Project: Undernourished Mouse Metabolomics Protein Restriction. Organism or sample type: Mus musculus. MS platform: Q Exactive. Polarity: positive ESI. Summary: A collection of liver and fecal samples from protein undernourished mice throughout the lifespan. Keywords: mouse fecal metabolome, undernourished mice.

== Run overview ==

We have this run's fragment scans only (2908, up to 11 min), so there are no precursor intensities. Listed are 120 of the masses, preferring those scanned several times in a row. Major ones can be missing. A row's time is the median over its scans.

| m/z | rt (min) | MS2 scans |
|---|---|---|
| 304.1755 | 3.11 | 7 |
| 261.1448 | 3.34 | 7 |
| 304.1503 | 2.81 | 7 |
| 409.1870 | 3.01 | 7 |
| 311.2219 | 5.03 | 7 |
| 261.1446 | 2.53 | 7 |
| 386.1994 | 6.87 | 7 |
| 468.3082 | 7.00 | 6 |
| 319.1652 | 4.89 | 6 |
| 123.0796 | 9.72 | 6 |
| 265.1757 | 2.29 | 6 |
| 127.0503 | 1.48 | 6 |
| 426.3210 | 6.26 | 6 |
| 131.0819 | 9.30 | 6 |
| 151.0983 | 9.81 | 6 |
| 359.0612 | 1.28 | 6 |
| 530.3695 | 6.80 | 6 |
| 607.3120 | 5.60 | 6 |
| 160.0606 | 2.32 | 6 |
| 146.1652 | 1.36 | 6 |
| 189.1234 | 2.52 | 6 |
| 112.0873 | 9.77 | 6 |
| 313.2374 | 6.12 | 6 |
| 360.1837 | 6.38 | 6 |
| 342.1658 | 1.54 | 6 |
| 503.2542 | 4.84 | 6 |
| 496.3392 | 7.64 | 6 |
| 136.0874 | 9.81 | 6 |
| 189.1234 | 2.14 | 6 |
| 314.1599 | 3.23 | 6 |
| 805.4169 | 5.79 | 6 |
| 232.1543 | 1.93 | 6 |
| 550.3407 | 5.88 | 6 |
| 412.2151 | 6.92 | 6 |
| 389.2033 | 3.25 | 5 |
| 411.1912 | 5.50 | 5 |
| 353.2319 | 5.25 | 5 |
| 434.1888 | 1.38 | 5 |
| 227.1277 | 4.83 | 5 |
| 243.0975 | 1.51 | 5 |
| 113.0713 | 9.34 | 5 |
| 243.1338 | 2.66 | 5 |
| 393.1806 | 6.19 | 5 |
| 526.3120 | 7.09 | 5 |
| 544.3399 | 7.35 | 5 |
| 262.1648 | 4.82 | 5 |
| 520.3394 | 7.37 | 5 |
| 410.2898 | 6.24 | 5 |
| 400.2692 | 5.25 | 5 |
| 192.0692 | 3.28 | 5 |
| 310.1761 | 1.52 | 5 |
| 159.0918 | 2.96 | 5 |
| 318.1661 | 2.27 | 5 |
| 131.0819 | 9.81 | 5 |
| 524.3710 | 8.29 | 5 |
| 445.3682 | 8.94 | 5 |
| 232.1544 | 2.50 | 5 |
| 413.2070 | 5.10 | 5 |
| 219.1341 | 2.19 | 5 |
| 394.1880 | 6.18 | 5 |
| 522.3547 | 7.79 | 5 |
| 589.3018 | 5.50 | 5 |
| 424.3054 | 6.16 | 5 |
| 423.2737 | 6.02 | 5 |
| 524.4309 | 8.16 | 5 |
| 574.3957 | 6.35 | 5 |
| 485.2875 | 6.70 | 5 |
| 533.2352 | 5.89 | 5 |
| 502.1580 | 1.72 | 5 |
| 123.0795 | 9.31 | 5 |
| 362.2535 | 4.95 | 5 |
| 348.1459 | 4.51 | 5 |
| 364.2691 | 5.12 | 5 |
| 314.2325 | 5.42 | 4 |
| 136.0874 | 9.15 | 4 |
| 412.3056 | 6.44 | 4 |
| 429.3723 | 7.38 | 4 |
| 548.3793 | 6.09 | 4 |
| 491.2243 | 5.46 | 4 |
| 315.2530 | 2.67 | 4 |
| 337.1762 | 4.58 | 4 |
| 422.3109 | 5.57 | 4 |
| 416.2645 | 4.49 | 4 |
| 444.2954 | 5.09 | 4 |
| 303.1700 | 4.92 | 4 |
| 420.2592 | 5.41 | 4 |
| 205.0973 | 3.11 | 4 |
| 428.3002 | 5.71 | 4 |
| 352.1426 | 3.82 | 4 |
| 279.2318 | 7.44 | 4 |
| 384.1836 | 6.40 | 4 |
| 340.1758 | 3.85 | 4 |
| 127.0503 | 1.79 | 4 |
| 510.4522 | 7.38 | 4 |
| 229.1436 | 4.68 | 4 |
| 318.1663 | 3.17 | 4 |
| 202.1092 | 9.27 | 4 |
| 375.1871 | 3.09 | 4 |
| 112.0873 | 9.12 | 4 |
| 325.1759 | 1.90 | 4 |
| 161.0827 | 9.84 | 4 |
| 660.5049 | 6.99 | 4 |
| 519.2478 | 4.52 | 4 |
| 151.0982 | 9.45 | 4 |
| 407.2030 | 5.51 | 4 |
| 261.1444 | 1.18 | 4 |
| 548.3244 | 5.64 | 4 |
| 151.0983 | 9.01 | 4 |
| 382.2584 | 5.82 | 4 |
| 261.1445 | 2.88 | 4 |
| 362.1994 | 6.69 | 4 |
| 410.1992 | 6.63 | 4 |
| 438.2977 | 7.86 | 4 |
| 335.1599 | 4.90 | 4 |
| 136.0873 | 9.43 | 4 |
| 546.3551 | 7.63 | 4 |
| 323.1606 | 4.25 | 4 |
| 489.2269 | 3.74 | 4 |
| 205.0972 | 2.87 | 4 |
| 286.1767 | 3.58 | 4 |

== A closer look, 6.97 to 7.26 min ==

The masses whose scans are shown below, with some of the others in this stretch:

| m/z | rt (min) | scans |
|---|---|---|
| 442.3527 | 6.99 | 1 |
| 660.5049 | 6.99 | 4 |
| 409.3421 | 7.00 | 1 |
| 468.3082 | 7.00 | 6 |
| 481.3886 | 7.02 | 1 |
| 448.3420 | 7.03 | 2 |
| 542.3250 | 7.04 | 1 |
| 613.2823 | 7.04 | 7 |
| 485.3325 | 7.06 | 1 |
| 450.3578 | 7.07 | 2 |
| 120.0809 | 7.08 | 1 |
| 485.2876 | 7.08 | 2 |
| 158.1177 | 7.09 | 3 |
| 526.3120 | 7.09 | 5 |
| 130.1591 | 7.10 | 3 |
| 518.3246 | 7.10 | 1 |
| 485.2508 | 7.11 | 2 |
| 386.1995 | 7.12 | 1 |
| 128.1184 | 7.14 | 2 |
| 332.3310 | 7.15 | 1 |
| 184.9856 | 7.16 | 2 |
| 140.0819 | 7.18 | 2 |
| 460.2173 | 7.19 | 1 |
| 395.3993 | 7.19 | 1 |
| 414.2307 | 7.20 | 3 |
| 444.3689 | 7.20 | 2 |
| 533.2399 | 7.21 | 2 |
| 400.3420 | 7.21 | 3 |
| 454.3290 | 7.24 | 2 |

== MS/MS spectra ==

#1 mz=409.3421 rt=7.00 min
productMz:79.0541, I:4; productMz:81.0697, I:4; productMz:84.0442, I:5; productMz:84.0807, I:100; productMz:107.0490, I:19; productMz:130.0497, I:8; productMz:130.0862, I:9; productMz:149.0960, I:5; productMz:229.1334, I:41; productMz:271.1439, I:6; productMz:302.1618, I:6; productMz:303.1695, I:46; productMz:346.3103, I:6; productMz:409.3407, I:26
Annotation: Ion C24H45N2O3+, likely [M+H]+ of C24H44N2O3; structure open. Estimated probability 0.88.
Peaks:
  m/z 79.0541 C6H7+
  m/z 81.0697 C6H9+
  m/z 84.0442 C4H6NO+
  m/z 84.0807 C5H10N+
  m/z 107.0490 C7H7O+
  m/z 130.0497 C5H8NO3+
  m/z 130.0862 C6H12NO2+
  m/z 149.0960 C10H13O+
  m/z 346.3103 C23H40NO+
  m/z 409.3407 C24H45N2O3+ precursor

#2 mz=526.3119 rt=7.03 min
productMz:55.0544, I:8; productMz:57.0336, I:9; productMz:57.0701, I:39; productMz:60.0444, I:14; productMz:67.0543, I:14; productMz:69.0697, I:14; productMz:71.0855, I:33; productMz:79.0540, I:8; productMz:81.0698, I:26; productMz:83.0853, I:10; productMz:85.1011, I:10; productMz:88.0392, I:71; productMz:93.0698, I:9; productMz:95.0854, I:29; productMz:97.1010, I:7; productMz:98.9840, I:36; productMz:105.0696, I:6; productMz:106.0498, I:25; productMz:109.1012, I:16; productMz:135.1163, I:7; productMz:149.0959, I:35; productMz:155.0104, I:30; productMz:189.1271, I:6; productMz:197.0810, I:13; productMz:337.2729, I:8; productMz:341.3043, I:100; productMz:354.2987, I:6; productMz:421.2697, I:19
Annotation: A weak lead: LPS 18:0, C24H48NO9P, [M+H]+. Estimated probability 0.68.
Peaks:
  m/z 55.0544 C4H7+
  m/z 57.0336 C3H5O+
  m/z 57.0701 C4H9+
  m/z 60.0444 C2H6NO+
  m/z 67.0543 C5H7+
  m/z 69.0697 C5H9+
  m/z 71.0855 C5H11+
  m/z 79.0540 C6H7+
  m/z 81.0698 C6H9+
  m/z 83.0853 C6H11+
  m/z 85.1011 C6H13+
  m/z 88.0392 C3H6NO2+
  m/z 93.0698 C7H9+
  m/z 95.0854 C7H11+
  m/z 97.1010 C7H13+
  m/z 98.9840 H4O4P+
  m/z 105.0696 C8H9+
  m/z 106.0498 C3H8NO3+
  m/z 109.1012 C8H13+
  m/z 135.1163 C10H15+
  m/z 149.0959 C10H13O+
  m/z 155.0104 C3H8O5P+
  m/z 189.1271 C13H17O+
  m/z 197.0810 C10H13O4+
  m/z 337.2729 C21H37O3+
  m/z 341.3043 C21H41O3+
  m/z 354.2987 C21H40NO3+
  m/z 421.2697 C21H42O6P+

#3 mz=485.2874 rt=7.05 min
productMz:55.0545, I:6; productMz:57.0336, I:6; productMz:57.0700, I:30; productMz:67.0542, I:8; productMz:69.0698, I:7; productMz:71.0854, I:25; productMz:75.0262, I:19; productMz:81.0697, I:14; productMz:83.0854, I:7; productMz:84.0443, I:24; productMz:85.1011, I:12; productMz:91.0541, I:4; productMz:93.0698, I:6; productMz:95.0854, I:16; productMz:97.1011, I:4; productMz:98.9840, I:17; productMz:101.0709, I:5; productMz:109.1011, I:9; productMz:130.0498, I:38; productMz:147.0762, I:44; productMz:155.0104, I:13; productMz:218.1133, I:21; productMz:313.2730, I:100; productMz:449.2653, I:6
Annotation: A weak lead: LPG 16:0, C22H45O9P, [M+H]+. Estimated probability 0.70.
Peaks:
  m/z 55.0545 C4H7+
  m/z 57.0336 C3H5O+
  m/z 57.0700 C4H9+
  m/z 67.0542 C5H7+
  m/z 69.0698 C5H9+
  m/z 71.0854 C5H11+
  m/z 81.0697 C6H9+
  m/z 83.0854 C6H11+
  m/z 85.1011 C6H13+
  m/z 91.0541 C7H7+
  m/z 93.0698 C7H9+
  m/z 95.0854 C7H11+
  m/z 97.1011 C7H13+
  m/z 98.9840 H4O4P+
  m/z 109.1011 C8H13+
  m/z 155.0104 C3H8O5P+
  m/z 313.2730 C19H37O3+
  m/z 449.2653 C22H42O7P+

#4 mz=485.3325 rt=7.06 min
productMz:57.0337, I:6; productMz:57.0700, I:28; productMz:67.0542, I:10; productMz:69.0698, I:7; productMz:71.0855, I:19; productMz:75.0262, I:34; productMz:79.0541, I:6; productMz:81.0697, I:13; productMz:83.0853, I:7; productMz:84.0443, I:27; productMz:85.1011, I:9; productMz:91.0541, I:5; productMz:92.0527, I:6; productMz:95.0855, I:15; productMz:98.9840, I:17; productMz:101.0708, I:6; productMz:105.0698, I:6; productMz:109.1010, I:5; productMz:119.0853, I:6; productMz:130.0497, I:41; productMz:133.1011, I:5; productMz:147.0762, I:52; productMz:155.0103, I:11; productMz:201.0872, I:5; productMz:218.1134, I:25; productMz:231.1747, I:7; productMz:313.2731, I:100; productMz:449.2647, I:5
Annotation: Ion C24H45N4O6+, likely [M+H]+ of C24H44N4O6; structure open. Estimated probability 0.88. Class: Carboxylic acids and derivatives. A better scan would help confirm this.
Structure candidates for C24H44N4O6 [M+H]+, most likely first:
  CCCCCCCCCCCCCC(=O)NCC(=O)NC(C)C(=O)NC(CCC(N)=O)C(=O)O: 0.40
  not listed: 0.60
Peaks:
  m/z 57.0337 C3H5O+
  m/z 57.0700 C4H9+
  m/z 67.0542 C5H7+
  m/z 69.0698 C5H9+
  m/z 71.0855 C5H11+
  m/z 79.0541 C6H7+
  m/z 81.0697 C6H9+
  m/z 83.0853 C6H11+
  m/z 84.0443 C4H6NO+
  m/z 85.1011 C6H13+
  m/z 91.0541 C7H7+
  m/z 95.0855 C7H11+
  m/z 101.0708 C4H9N2O+
  m/z 105.0698 C8H9+
  m/z 109.1010 C8H13+
  m/z 119.0853 C9H11+
  m/z 130.0497 C5H8NO3+
  m/z 133.1011 C10H13+
  m/z 147.0762 C5H11N2O3+
  m/z 201.0872 C8H13N2O4+
  m/z 218.1134 C8H16N3O4+
  m/z 231.1747 C16H23O+
  m/z 313.2731 C19H37O3+

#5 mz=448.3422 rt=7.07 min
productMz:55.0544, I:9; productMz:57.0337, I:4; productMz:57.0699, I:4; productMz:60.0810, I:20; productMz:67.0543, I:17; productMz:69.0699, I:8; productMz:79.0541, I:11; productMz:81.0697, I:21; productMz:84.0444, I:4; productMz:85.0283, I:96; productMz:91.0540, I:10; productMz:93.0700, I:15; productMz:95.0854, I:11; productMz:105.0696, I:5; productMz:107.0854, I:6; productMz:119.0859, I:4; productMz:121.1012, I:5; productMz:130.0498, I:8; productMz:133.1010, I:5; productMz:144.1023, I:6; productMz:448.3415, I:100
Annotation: Lipid CAR 20:4 (C27H45NO4, [M+H]+), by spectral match.
Peaks:
  m/z 55.0544 C4H7+
  m/z 57.0337 C3H5O+
  m/z 57.0699 C4H9+
  m/z 60.0810 C3H10N+
  m/z 67.0543 C5H7+
  m/z 69.0699 C5H9+
  m/z 79.0541 C6H7+
  m/z 81.0697 C6H9+
  m/z 85.0283 C4H5O2+
  m/z 91.0540 C7H7+
  m/z 93.0700 C7H9+
  m/z 95.0854 C7H11+
  m/z 105.0696 C8H9+
  m/z 107.0854 C8H11+
  m/z 119.0859 C9H11+
  m/z 121.1012 C9H13+
  m/z 133.1010 C10H13+
  m/z 144.1023 C7H14NO2+
  m/z 448.3415 C27H46NO4+ precursor

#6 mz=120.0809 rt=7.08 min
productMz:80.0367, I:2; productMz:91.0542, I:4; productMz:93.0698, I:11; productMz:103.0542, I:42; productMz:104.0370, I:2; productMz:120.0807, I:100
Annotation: Composition C8H10N+; not identified further. Estimated probability 1.00.
Peaks:
  m/z 91.0542 C7H7+
  m/z 93.0698 C7H9+
  m/z 103.0542 C8H7+
  m/z 120.0807 C8H10N+ precursor

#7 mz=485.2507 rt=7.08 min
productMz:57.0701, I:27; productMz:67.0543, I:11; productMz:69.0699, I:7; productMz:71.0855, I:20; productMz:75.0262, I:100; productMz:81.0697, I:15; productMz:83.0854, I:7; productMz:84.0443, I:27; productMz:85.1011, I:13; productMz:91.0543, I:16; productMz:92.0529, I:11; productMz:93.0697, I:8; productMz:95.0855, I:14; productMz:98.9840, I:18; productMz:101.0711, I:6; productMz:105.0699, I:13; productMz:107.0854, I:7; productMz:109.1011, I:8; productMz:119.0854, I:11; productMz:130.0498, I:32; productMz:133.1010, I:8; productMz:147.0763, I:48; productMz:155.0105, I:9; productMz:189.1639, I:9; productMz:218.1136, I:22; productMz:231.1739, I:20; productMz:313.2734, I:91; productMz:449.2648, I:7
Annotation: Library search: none. No confident formula. Fragments with one fitting formula: 147.0763 C5H11N2O3+, 133.1010 C10H13+, 130.0498 C5H8NO3+, 119.0854 C9H11+, 109.1011 C8H13+, 107.0854 C8H11+, 105.0699 C8H9+, 101.0711 C4H9N2O+, 95.0855 C7H11+, 93.0697 C7H9+, 91.0543 C7H7+, 85.1011 C6H13+, 84.0443 C4H6NO+, 83.0854 C6H11+, 81.0697 C6H9+, 71.0855 C5H11+, 69.0699 C5H9+, 67.0543 C5H7+, 57.0701 C4H9+. Possible markers: 91.0543 (benzyl or tropylium), 84.0443 (glutamate or glutamine fragment).

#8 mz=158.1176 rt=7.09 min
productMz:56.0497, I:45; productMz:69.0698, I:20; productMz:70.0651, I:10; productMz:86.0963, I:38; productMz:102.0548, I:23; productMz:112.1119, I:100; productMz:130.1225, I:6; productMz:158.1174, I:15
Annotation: Ion C8H16NO2+, likely [M+H]+ of C8H15NO2; structure open. Estimated probability 0.87. Class: Carboxylic acids and derivatives.
Structure candidates for C8H15NO2 [M+H]+, most likely first:
  2-(ethenylamino)-4-methylpentanoic acid, C=CNC(CC(C)C)C(=O)O: 0.13
  2-methyl-4-(2-methylpropyl)-1,3-oxazolidin-5-one, CC(C)CC1NC(C)OC1=O: 0.04
  not listed: 0.83
Peaks:
  m/z 56.0497 C3H6N+
  m/z 69.0698 C5H9+
  m/z 70.0651 C4H8N+
  m/z 86.0963 C5H12N+
  m/z 102.0548 C4H8NO2+
  m/z 112.1119 C7H14N+
  m/z 130.1225 C7H16NO+
  m/z 158.1174 C8H16NO2+ precursor

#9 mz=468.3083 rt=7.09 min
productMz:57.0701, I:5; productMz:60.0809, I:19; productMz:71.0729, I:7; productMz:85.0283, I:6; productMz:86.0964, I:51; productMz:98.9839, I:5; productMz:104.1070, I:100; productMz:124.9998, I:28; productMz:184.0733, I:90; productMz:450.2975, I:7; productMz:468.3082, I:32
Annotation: Lipid: LPC 14:0 (C22H46NO7P, [M+H]+).
Peaks:
  m/z 57.0701 C4H9+
  m/z 60.0809 C3H10N+
  m/z 85.0283 C4H5O2+
  m/z 86.0964 C5H12N+
  m/z 98.9839 H4O4P+
  m/z 104.1070 C5H14NO+
  m/z 124.9998 C2H6O4P+
  m/z 184.0733 C5H15NO4P+
  m/z 450.2975 C22H45NO6P+
  m/z 468.3082 C22H47NO7P+ precursor

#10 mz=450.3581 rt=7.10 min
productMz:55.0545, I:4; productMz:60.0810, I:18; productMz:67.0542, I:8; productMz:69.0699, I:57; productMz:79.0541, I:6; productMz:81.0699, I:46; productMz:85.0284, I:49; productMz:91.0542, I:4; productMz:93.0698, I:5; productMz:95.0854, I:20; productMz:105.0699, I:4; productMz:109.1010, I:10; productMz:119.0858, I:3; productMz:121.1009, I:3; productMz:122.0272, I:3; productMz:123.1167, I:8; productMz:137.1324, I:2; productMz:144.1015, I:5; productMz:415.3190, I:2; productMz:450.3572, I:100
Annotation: Composition C27H48NO4+; not identified further. Estimated probability 0.99.
Peaks:
  m/z 55.0545 C4H7+
  m/z 60.0810 C3H10N+
  m/z 67.0542 C5H7+
  m/z 69.0699 C5H9+
  m/z 79.0541 C6H7+
  m/z 81.0699 C6H9+
  m/z 85.0284 C4H5O2+
  m/z 91.0542 C7H7+
  m/z 93.0698 C7H9+
  m/z 95.0854 C7H11+
  m/z 105.0699 C8H9+
  m/z 109.1010 C8H13+
  m/z 119.0858 C9H11+
  m/z 121.1009 C9H13+
  m/z 123.1167 C9H15+
  m/z 137.1324 C10H17+
  m/z 144.1015 C7H14NO2+
  m/z 415.3190 C27H43O3+
  m/z 450.3572 C27H48NO4+ precursor

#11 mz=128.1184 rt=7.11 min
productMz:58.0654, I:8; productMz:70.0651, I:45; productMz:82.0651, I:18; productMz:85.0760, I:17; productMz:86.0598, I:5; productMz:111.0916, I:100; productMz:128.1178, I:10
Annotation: Ion C6H14N3+, likely [M+H]+ of C6H13N3; structure open. Estimated probability 0.91.
Structure candidates for C6H13N3 [M+H]+, most likely first:
  2-(2-methyl-4,5-dihydroimidazol-1-yl)ethanamine, CC1=NCCN1CCN: 0.23
  (2-methyl-1,4,5,6-tetrahydropyrimidin-6-yl)methanamine, CC1=NCCC(CN)N1: 0.06
  2,6-dimethyl-1,4,5,6-tetrahydropyrimidin-4-amine, CC1=NC(N)CC(C)N1: 0.04
  not listed: 0.67
Peaks:
  m/z 58.0654 C3H8N+
  m/z 70.0651 C4H8N+
  m/z 82.0651 C5H8N+
  m/z 85.0760 C4H9N2+
  m/z 111.0916 C6H11N2+
  m/z 128.1178 C6H14N3+ precursor

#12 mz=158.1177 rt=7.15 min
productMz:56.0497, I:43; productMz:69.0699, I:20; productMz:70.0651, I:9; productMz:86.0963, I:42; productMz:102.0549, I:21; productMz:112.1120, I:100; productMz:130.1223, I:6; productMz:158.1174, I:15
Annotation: Ion C8H16NO2+, likely [M+H]+ of C8H15NO2; structure open. Estimated probability 0.87.
Structure candidates for C8H15NO2 [M+H]+, most likely first:
  2-(ethenylamino)-4-methylpentanoic acid, C=CNC(CC(C)C)C(=O)O: 0.13
  2-methyl-4-(2-methylpropyl)-1,3-oxazolidin-5-one, CC(C)CC1NC(C)OC1=O: 0.04
  not listed: 0.83
Peaks:
  m/z 56.0497 C3H6N+
  m/z 69.0699 C5H9+
  m/z 70.0651 C4H8N+
  m/z 86.0963 C5H12N+
  m/z 102.0549 C4H8NO2+
  m/z 112.1120 C7H14N+
  m/z 130.1223 C7H16NO+
  m/z 158.1174 C8H16NO2+ precursor

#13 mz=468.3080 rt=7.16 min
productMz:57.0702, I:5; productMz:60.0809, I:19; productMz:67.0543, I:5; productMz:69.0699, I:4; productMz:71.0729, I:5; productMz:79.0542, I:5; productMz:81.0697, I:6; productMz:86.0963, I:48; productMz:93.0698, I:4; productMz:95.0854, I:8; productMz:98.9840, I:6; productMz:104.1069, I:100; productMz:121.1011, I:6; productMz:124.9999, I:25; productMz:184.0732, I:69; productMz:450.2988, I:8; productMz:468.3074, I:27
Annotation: Level 3: LPC 14:0 | C22H46NO7P | [M+H]+.
Peaks:
  m/z 57.0702 C4H9+
  m/z 60.0809 C3H10N+
  m/z 67.0543 C5H7+
  m/z 69.0699 C5H9+
  m/z 79.0542 C6H7+
  m/z 81.0697 C6H9+
  m/z 86.0963 C5H12N+
  m/z 93.0698 C7H9+
  m/z 95.0854 C7H11+
  m/z 98.9840 H4O4P+
  m/z 104.1069 C5H14NO+
  m/z 121.1011 C9H13+
  m/z 124.9999 C2H6O4P+
  m/z 184.0732 C5H15NO4P+
  m/z 450.2988 C22H45NO6P+
  m/z 468.3074 C22H47NO7P+ precursor

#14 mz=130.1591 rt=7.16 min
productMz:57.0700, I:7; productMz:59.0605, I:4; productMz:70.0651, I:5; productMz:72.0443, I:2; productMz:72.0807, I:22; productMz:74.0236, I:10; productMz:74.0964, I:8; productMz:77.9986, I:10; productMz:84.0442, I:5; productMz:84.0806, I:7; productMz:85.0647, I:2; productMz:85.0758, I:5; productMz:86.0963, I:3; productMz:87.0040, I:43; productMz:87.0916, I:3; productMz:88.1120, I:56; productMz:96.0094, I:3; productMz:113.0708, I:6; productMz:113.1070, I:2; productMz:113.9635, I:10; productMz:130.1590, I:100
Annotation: Composition C8H20N+; not identified further. Estimated probability 0.96. Class: Organonitrogen compounds.
Peaks:
  m/z 57.0700 C4H9+
  m/z 72.0807 C4H10N+
  m/z 74.0964 C4H12N+
  m/z 86.0963 C5H12N+
  m/z 88.1120 C5H14N+
  m/z 130.1590 C8H20N+ precursor

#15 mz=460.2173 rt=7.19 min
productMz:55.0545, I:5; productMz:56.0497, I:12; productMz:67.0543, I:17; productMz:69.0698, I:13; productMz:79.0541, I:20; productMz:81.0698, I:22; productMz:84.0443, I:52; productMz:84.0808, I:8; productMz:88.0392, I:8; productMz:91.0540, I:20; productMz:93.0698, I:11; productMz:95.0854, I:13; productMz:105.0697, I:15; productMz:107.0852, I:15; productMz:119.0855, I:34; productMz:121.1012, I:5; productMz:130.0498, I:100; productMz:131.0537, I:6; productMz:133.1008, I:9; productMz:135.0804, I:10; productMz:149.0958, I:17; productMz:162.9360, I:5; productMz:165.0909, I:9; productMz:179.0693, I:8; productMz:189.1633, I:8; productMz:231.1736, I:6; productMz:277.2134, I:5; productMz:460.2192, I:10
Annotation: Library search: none. Ranked ion formulas (unconfirmed): C21H34NO10+, score 0.86. Assuming C21H34NO10+: fragments: 231.1736 C16H23O+, 189.1633 C14H21+, 179.0693 C10H11O3+, 165.0909 C10H13O2+, 149.0958 C10H13O+, 135.0804 C9H11O+, 133.1008 C10H13+, 121.1012 C9H13+, 119.0855 C9H11+, 107.0852 C8H11+, 105.0697 C8H9+, 95.0854 C7H11+, 93.0698 C7H9+, 91.0540 C7H7+, 81.0698 C6H9+, 79.0541 C6H7+, 69.0698 C5H9+, 67.0543 C5H7+, 55.0545 C4H7+.

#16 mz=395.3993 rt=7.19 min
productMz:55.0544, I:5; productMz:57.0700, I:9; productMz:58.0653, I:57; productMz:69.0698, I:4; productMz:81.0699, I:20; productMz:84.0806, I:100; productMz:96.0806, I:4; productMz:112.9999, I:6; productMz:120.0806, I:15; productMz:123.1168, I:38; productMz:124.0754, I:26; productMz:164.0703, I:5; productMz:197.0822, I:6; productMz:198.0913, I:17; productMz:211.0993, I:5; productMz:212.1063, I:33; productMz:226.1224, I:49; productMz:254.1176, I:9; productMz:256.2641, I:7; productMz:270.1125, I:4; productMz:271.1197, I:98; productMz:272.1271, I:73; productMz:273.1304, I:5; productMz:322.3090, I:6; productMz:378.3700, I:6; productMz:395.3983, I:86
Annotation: Likely N-(2,2,6,6-tetramethylpiperidin-4-yl)hexadecanamide, CCCCCCCCCCCCCCCC(=O)NC1CC(C)(C)NC(C)(C)C1 or a close isomer (C25H50N2O, [M+H]+).

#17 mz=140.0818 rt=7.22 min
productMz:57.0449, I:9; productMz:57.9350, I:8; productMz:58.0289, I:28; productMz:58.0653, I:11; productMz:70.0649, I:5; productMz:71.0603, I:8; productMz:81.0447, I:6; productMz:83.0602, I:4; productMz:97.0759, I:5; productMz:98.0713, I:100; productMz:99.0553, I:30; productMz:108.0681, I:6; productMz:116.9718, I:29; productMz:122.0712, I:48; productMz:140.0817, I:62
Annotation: Composition C6H10N3O+; not identified further. Estimated probability 0.99.
Peaks:
  m/z 57.0449 C2H5N2+
  m/z 58.0289 C2H4NO+
  m/z 58.0653 C3H8N+
  m/z 70.0649 C4H8N+
  m/z 71.0603 C3H7N2+
  m/z 81.0447 C4H5N2+
  m/z 83.0602 C4H7N2+
  m/z 97.0759 C5H9N2+
  m/z 98.0713 C4H8N3+
  m/z 99.0553 C4H7N2O+
  m/z 122.0712 C6H8N3+
  m/z 140.0817 C6H10N3O+ precursor

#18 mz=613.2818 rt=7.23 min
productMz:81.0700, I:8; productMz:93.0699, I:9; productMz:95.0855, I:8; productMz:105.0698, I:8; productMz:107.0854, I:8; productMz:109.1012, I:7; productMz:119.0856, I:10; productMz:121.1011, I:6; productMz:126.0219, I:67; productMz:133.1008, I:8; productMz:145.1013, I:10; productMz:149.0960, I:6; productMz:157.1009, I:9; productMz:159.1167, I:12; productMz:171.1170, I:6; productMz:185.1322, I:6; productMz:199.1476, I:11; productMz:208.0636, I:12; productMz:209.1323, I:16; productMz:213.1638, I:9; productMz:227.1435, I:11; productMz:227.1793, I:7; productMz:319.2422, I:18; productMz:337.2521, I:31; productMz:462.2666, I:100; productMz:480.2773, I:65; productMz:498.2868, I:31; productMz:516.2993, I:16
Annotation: Composition C26H49N2O10S2+; not identified further. Estimated probability 0.97.
Peaks:
  m/z 81.0700 C6H9+
  m/z 93.0699 C7H9+
  m/z 95.0855 C7H11+
  m/z 105.0698 C8H9+
  m/z 107.0854 C8H11+
  m/z 109.1012 C8H13+
  m/z 119.0856 C9H11+
  m/z 121.1011 C9H13+
  m/z 126.0219 C2H8NO3S+
  m/z 133.1008 C10H13+
  m/z 145.1013 C11H13+
  m/z 149.0960 C10H13O+
  m/z 157.1009 C12H13+
  m/z 159.1167 C12H15+
  m/z 171.1170 C13H15+
  m/z 185.1322 C14H17+
  m/z 199.1476 C15H19+
  m/z 208.0636 C7H14NO4S+
  m/z 213.1638 C16H21+
  m/z 227.1435 C16H19O+
  m/z 227.1793 C17H23+
  m/z 516.2993 C26H46NO7S+

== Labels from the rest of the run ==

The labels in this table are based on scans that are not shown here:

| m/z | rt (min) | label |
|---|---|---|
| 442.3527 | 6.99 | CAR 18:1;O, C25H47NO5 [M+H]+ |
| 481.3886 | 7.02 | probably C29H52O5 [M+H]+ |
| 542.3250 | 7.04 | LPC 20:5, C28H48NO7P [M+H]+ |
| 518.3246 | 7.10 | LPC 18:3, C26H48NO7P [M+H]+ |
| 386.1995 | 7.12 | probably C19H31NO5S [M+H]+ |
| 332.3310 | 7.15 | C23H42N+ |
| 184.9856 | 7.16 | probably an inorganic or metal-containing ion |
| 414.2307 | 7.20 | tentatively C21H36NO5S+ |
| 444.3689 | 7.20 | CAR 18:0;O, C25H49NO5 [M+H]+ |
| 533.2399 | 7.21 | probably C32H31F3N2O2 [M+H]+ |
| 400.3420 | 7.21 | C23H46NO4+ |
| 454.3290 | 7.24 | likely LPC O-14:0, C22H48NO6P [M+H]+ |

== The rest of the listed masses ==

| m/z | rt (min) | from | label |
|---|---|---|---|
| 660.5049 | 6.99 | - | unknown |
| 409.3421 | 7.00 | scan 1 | probably C24H44N2O3 [M+H]+ |
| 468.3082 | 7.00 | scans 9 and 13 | LPC 14:0, C22H46NO7P [M+H]+ |
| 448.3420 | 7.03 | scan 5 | putatively CAR 20:4, C27H45NO4 [M+H]+ |
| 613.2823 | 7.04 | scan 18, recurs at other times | C26H49N2O10S2+ (perhaps background, or a peak's tail) |
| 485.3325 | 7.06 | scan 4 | probably C24H44N4O6 [M+H]+ |
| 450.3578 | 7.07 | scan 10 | C27H48NO4+ |
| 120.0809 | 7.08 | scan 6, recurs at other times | C8H10N+ (perhaps background, or a peak's tail) |
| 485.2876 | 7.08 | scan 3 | tentatively LPG 16:0, C22H45O9P [M+H]+ |
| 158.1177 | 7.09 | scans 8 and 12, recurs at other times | probably C8H15NO2 [M+H]+ (perhaps background, or a peak's tail) |
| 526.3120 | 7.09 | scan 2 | tentatively LPS 18:0, C24H48NO9P [M+H]+ |
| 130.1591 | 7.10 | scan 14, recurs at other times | C8H20N+ (perhaps background, or a peak's tail) |
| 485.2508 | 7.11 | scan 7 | unknown |
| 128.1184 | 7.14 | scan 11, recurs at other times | probably C6H13N3 [M+H]+ (perhaps background, or a peak's tail) |
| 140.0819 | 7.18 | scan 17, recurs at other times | C6H10N3O+ (perhaps background, or a peak's tail) |
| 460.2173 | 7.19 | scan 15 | unknown |
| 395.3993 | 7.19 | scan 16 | likely N-(2,2,6,6-tetramethylpiperidin-4-yl)hexadecanamide or an isomer, C25H50N2O [M+H]+, usually a lab contaminant |